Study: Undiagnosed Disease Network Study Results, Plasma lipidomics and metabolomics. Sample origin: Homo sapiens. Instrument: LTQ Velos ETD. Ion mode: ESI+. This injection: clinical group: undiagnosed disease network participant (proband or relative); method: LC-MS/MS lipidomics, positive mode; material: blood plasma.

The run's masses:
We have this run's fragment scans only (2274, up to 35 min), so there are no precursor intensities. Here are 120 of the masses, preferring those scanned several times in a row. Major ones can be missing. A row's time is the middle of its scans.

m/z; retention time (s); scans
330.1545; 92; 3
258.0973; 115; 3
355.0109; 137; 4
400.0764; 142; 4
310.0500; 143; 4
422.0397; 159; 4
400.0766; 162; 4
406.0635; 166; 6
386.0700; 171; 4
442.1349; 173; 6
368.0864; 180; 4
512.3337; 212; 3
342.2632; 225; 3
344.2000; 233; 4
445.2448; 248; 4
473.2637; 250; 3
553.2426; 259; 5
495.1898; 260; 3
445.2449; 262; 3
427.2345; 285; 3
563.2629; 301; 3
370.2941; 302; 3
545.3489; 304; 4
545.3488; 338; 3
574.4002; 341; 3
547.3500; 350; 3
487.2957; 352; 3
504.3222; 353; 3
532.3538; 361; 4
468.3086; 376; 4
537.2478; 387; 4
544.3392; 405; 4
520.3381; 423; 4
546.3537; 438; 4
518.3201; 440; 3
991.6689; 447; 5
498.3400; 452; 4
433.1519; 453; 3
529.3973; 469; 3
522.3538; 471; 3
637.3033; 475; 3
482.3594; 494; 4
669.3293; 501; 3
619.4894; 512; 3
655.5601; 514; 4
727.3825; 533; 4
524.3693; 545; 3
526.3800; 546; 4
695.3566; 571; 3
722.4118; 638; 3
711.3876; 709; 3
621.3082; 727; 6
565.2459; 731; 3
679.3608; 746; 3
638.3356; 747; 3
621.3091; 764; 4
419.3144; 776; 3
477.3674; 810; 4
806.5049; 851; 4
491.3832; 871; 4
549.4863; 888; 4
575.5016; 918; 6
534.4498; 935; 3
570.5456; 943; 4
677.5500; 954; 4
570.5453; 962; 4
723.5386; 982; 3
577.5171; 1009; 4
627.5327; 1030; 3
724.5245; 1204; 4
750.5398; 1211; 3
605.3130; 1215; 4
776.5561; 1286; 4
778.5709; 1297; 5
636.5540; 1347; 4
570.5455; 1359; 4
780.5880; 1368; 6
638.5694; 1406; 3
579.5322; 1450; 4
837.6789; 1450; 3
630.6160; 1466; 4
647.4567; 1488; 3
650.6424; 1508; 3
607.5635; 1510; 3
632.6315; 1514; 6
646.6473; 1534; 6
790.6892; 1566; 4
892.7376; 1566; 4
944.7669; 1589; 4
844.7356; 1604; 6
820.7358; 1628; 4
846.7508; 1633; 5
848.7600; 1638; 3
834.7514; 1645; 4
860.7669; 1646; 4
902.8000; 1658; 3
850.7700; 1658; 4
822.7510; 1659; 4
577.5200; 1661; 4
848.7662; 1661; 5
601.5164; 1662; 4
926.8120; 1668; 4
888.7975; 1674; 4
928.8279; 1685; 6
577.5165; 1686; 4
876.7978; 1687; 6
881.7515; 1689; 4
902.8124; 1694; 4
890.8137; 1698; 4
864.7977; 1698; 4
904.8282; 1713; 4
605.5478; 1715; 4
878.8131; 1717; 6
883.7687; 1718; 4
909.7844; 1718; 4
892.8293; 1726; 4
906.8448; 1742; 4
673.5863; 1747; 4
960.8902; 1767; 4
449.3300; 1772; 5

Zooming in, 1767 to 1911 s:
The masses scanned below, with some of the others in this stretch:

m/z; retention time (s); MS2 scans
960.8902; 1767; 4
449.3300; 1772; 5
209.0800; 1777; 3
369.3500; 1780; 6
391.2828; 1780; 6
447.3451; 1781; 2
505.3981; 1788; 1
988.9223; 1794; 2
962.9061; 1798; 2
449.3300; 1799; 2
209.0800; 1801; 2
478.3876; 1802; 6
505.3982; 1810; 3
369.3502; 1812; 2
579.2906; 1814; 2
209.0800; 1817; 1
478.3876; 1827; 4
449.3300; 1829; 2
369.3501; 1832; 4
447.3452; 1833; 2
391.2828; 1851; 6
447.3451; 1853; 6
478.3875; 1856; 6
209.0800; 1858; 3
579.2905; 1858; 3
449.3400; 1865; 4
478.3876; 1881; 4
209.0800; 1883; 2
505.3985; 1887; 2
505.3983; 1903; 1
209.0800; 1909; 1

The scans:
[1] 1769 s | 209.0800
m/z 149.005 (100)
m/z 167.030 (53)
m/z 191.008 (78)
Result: Ion formula probably C11H13O4+. This scan alone may not settle the call. Some main peaks are unassigned, so the spectrum may be mixed.

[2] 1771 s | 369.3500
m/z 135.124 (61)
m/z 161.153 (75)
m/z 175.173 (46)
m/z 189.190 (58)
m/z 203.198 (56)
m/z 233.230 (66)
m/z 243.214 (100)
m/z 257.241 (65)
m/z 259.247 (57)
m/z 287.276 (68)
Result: Ion formula probably C27H45+. This scan alone may not settle the call. Some main peaks are unassigned, so the spectrum may be mixed.

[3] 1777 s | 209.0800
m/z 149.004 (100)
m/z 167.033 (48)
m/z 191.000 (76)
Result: Ion formula probably C11H13O4+. This scan alone may not settle the call. Some main peaks are unassigned, so the spectrum may be mixed.

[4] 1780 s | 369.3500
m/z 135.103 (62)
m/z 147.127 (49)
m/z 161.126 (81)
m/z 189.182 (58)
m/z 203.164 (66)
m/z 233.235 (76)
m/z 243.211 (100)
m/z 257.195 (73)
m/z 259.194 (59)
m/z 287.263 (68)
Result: Ion formula probably C27H45+. Some main peaks are unassigned, so the spectrum may be mixed.

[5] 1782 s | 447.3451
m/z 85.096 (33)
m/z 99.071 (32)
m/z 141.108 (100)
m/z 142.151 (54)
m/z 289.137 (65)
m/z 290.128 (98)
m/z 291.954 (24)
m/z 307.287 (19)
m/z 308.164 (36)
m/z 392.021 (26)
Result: Ion formula probably C28H47O4+. Some main peaks are unassigned, so the spectrum may be mixed.

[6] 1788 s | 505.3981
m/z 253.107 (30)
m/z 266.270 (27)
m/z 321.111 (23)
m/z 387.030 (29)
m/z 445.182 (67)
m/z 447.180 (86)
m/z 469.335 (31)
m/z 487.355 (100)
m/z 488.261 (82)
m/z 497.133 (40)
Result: Ion formula probably C30H53N2O4+. This scan alone may not settle the call.

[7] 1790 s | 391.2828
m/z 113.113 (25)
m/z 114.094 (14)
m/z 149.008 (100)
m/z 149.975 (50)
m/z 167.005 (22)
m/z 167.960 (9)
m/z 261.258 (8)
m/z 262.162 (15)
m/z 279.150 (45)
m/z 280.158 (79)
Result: Ion formula probably C24H39O4+. This scan alone may not settle the call. Some main peaks are unassigned, so the spectrum may be mixed.

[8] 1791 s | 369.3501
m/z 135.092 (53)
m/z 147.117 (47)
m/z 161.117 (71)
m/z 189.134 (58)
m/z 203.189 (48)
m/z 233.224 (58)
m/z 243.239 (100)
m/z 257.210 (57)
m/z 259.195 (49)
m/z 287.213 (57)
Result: Ion formula C27H45+; adduct and structure open. This scan alone may not settle the call. Some main peaks are unassigned, so the spectrum may be mixed.

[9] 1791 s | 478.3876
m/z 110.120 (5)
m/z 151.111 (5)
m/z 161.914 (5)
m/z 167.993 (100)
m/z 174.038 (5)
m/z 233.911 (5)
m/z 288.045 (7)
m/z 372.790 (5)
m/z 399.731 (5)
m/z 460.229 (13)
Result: Ion formula probably C29H52NO4+. This scan alone may not settle the call. Some main peaks are unassigned, so the spectrum may be mixed.

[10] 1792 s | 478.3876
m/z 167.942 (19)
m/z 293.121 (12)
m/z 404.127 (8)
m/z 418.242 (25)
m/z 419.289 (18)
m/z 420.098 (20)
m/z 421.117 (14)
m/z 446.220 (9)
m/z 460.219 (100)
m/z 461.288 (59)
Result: Ion formula probably C29H52NO4+. This scan alone may not settle the call. Some main peaks are unassigned, so the spectrum may be mixed.

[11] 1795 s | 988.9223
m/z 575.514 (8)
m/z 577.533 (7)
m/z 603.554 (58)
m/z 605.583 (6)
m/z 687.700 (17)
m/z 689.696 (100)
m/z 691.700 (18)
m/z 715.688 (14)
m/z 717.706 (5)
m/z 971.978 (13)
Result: Ion formula probably C63H122NO6+.

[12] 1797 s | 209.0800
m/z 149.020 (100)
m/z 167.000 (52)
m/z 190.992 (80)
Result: Ion formula probably C11H13O4+. Some main peaks are unassigned, so the spectrum may be mixed.

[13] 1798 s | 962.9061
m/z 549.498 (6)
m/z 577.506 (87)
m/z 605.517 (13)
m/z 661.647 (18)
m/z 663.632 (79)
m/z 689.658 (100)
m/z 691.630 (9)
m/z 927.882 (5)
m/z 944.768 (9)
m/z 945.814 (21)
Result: Ion formula C61H120NO6+; adduct and structure open. This scan alone may not settle the call.

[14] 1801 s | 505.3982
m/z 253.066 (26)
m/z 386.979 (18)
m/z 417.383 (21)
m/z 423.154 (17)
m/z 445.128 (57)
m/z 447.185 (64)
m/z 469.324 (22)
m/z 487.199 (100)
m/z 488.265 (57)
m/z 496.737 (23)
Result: Ion formula probably C30H53N2O4+. This scan alone may not settle the call. Some main peaks are unassigned, so the spectrum may be mixed.

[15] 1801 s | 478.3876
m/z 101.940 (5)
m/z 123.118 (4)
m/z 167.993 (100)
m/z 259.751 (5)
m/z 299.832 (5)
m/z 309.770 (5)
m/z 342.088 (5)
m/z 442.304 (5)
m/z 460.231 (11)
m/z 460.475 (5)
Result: Ion formula probably C29H52NO4+. This scan alone may not settle the call. Some main peaks are unassigned, so the spectrum may be mixed.

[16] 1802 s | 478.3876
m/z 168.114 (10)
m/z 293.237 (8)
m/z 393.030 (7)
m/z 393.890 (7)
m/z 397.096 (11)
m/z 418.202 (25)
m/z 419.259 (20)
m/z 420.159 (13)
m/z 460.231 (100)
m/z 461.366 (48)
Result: Ion formula probably C29H52NO4+. This scan alone may not settle the call. Some main peaks are unassigned, so the spectrum may be mixed.

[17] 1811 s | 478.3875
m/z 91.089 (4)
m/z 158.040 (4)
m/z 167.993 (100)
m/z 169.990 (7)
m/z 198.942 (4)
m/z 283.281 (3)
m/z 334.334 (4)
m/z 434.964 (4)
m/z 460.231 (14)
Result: Ion formula probably C29H52NO4+. This scan alone may not settle the call. Some main peaks are unassigned, so the spectrum may be mixed.

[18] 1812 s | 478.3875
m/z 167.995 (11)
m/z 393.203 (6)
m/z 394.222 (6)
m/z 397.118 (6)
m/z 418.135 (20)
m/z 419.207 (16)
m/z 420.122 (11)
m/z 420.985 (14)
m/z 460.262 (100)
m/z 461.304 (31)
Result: Ion formula probably C29H52NO4+. Some main peaks are unassigned, so the spectrum may be mixed.

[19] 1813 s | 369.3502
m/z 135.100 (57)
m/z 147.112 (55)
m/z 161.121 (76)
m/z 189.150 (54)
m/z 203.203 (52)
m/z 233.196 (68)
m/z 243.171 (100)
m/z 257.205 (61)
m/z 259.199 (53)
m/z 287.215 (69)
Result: Ion formula C27H45+; adduct and structure open. This scan alone may not settle the call. Some main peaks are unassigned, so the spectrum may be mixed.

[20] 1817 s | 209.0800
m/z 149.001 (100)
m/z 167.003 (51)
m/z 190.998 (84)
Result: Ion formula probably C11H13O4+. Some main peaks are unassigned, so the spectrum may be mixed.

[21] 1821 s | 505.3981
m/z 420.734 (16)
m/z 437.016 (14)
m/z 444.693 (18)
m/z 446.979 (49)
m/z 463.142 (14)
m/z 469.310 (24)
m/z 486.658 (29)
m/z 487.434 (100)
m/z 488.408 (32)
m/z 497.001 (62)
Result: Ion formula probably C30H53N2O4+. This scan alone may not settle the call. Some main peaks are unassigned, so the spectrum may be mixed.

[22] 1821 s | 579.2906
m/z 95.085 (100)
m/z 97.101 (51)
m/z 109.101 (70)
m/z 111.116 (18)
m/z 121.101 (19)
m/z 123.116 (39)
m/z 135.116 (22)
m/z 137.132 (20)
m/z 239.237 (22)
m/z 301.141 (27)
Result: Ion formula probably C32H44NaO8+. Another ion of the same compound would help confirm this.
Peak assignments:
95.085: C7H11+
97.101: C7H13+
109.101: C8H13+
111.116: C8H15+
121.101: C9H13+
123.116: C9H15+
135.116: C10H15+
137.132: C10H17+
239.237: C16H31O+
301.141: C16H22NaO4+

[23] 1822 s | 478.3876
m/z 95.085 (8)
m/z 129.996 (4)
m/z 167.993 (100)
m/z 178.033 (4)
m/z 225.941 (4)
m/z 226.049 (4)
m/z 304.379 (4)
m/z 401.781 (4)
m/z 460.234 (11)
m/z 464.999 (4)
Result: Ion formula probably C29H52NO4+. This scan alone may not settle the call.

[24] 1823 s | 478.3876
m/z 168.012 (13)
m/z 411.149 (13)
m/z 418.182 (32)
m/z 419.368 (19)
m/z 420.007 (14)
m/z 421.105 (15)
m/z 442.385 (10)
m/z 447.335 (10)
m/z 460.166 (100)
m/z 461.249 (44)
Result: Ion formula probably C29H52NO4+. Some main peaks are unassigned, so the spectrum may be mixed.

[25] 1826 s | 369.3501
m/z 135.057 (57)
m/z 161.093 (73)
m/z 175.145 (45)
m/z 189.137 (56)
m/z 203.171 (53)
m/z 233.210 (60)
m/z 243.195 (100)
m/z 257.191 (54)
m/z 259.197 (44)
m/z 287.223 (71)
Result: Ion formula probably C27H45+. This scan alone may not settle the call. Some main peaks are unassigned, so the spectrum may be mixed.

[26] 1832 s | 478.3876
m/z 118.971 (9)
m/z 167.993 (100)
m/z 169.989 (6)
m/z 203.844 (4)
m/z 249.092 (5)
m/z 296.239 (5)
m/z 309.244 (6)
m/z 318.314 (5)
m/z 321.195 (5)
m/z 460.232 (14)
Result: Ion formula probably C29H52NO4+. This scan alone may not settle the call. Some main peaks are unassigned, so the spectrum may be mixed.

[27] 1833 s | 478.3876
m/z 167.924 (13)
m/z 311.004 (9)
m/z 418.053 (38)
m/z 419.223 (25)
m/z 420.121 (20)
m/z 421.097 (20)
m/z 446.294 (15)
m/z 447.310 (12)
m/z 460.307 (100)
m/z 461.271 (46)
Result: Ion formula probably C29H52NO4+. Some main peaks are unassigned, so the spectrum may be mixed.

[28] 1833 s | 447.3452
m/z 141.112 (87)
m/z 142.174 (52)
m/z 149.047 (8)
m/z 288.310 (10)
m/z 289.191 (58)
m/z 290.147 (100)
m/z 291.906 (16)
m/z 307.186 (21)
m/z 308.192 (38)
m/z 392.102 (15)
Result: Ion formula probably C28H47O4+. Some main peaks are unassigned, so the spectrum may be mixed.

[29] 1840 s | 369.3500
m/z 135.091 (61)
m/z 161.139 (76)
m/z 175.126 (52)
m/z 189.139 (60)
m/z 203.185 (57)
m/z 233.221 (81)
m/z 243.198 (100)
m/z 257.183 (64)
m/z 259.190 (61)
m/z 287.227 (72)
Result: Ion formula C27H45+; adduct and structure open. This scan alone may not settle the call. Some main peaks are unassigned, so the spectrum may be mixed.

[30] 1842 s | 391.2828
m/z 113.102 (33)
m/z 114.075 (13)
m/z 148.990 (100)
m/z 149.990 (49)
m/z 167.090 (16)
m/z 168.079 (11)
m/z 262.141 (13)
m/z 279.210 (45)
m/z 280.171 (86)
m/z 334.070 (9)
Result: Ion formula probably C24H39O4+. Some main peaks are unassigned, so the spectrum may be mixed.

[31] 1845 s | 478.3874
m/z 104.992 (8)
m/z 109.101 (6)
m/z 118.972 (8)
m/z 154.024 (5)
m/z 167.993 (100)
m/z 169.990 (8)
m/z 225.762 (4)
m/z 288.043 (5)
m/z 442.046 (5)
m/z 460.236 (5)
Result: Ion formula probably C29H52NO4+. This scan alone may not settle the call. Some main peaks are unassigned, so the spectrum may be mixed.

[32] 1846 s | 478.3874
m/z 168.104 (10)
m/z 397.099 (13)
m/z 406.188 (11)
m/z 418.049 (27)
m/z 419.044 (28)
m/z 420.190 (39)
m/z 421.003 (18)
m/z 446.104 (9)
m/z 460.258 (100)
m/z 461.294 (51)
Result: Ion formula probably C29H52NO4+. This scan alone may not settle the call. Some main peaks are unassigned, so the spectrum may be mixed.

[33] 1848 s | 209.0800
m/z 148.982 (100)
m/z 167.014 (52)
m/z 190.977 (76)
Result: Ion formula probably C11H13O4+. Some main peaks are unassigned, so the spectrum may be mixed.

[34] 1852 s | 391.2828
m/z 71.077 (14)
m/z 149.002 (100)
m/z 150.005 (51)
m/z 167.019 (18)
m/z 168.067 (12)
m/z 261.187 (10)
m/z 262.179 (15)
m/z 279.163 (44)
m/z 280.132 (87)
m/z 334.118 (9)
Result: Ion formula C24H39O4+; adduct and structure open. This scan alone may not settle the call. Some main peaks are unassigned, so the spectrum may be mixed.

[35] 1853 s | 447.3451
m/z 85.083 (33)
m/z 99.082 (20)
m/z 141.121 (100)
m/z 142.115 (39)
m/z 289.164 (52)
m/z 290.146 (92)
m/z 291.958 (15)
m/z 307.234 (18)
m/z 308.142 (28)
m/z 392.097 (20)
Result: Ion formula probably C28H47O4+. Some main peaks are unassigned, so the spectrum may be mixed.

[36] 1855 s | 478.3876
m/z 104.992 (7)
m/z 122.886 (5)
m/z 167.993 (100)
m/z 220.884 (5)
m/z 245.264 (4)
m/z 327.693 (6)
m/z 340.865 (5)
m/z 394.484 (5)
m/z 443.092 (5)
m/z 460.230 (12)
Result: Ion formula probably C29H52NO4+. This scan alone may not settle the call. Some main peaks are unassigned, so the spectrum may be mixed.

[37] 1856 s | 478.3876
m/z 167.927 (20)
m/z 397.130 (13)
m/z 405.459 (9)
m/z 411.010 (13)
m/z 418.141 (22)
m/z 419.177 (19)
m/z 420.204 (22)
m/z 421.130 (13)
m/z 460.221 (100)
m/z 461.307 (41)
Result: Ion formula probably C29H52NO4+. Some main peaks are unassigned, so the spectrum may be mixed.

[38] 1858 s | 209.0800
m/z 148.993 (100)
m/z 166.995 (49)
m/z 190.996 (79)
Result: Ion formula probably C11H13O4+. This scan alone may not settle the call. Some main peaks are unassigned, so the spectrum may be mixed.

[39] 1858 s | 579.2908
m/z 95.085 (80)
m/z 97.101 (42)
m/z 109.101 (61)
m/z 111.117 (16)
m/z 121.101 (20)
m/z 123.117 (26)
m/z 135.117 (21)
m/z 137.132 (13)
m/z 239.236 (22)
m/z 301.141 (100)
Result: Ion formula probably C32H44NaO8+. Another ion of the same compound would help confirm this.
Peak assignments:
95.085: C7H11+
97.101: C7H13+
109.101: C8H13+
111.117: C8H15+
121.101: C9H13+
123.117: C9H15+
135.117: C10H15+
137.132: C10H17+
239.236: C16H31O+
301.141: C16H22NaO4+

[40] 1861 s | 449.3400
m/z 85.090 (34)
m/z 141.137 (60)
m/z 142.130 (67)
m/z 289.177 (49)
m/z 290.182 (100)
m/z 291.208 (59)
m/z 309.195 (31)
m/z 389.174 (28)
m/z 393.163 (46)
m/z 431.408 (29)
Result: Unassigned.

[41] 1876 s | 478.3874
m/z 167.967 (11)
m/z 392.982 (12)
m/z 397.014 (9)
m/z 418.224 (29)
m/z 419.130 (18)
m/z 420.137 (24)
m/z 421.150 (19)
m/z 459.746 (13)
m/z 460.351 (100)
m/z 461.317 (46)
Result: Ion formula probably C29H52NO4+. This scan alone may not settle the call.

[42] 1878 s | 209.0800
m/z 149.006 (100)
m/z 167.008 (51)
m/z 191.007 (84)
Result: Ion formula probably C11H13O4+. Some main peaks are unassigned, so the spectrum may be mixed.

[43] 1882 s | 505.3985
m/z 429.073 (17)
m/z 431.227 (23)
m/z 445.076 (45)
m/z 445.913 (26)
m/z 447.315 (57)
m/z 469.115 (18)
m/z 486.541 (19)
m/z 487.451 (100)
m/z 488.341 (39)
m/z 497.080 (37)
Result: Ion formula probably C30H53N2O4+. This scan alone may not settle the call. Some main peaks are unassigned, so the spectrum may be mixed.

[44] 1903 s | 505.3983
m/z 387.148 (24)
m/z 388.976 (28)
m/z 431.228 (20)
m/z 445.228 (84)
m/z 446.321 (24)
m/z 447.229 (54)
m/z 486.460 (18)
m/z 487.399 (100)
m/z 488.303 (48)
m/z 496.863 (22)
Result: Ion formula probably C30H53N2O4+. This scan alone may not settle the call. Some main peaks are unassigned, so the spectrum may be mixed.

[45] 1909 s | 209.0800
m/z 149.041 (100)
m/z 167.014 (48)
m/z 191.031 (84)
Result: Ion formula probably C11H13O4+. This scan alone may not settle the call. Some main peaks are unassigned, so the spectrum may be mixed.

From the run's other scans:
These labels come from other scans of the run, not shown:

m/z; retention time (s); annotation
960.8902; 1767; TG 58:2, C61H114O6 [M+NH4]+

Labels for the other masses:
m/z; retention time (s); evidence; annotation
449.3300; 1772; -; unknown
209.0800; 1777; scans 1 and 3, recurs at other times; tentatively C11H13O4+ (the spectrum may be mixed) (perhaps background, or a peak's tail)
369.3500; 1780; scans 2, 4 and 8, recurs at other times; tentatively C27H45+ (the spectrum may be mixed) (perhaps background, or a peak's tail)
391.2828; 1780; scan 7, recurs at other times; tentatively C24H39O4+ (the spectrum may be mixed) (perhaps background, or a peak's tail)
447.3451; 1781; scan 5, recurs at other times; tentatively C28H47O4+ (the spectrum may be mixed) (perhaps background, or a peak's tail)
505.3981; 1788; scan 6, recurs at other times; tentatively C30H53N2O4+ (perhaps background, or a peak's tail)
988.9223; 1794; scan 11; tentatively C63H122NO6+
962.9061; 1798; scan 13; probably C61H120NO6+
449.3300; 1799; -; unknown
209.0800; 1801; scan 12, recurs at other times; tentatively C11H13O4+ (the spectrum may be mixed) (perhaps background, or a peak's tail)
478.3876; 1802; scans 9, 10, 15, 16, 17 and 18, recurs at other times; tentatively C29H52NO4+ (the spectrum may be mixed) (perhaps background, or a peak's tail)
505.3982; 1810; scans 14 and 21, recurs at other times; tentatively C30H53N2O4+ (the spectrum may be mixed) (perhaps background, or a peak's tail)
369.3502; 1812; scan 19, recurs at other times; probably C27H45+ (the spectrum may be mixed) (perhaps background, or a peak's tail)
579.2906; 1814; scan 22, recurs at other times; tentatively C32H44NaO8+ (perhaps background, or a peak's tail)
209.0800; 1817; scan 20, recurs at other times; tentatively C11H13O4+ (the spectrum may be mixed) (perhaps background, or a peak's tail)
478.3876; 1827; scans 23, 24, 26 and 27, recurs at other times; tentatively C29H52NO4+ (perhaps background, or a peak's tail)
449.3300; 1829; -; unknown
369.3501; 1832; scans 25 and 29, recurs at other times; tentatively C27H45+ (the spectrum may be mixed) (perhaps background, or a peak's tail)
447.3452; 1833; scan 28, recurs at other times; tentatively C28H47O4+ (the spectrum may be mixed) (perhaps background, or a peak's tail)
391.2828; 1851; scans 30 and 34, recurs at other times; tentatively C24H39O4+ (the spectrum may be mixed) (perhaps background, or a peak's tail)
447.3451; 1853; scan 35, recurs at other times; tentatively C28H47O4+ (the spectrum may be mixed) (perhaps background, or a peak's tail)
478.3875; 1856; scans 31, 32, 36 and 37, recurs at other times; tentatively C29H52NO4+ (the spectrum may be mixed) (perhaps background, or a peak's tail)
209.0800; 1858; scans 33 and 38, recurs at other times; tentatively C11H13O4+ (the spectrum may be mixed) (perhaps background, or a peak's tail)
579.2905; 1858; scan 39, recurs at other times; tentatively C32H44NaO8+ (perhaps background, or a peak's tail)
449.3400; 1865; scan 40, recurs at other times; unknown (perhaps background, or a peak's tail)
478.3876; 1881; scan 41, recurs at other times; tentatively C29H52NO4+ (perhaps background, or a peak's tail)
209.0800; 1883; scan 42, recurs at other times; tentatively C11H13O4+ (the spectrum may be mixed) (perhaps background, or a peak's tail)
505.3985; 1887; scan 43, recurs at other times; tentatively C30H53N2O4+ (the spectrum may be mixed) (perhaps background, or a peak's tail)
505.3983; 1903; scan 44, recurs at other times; tentatively C30H53N2O4+ (the spectrum may be mixed) (perhaps background, or a peak's tail)
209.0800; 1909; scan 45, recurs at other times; tentatively C11H13O4+ (the spectrum may be mixed) (perhaps background, or a peak's tail)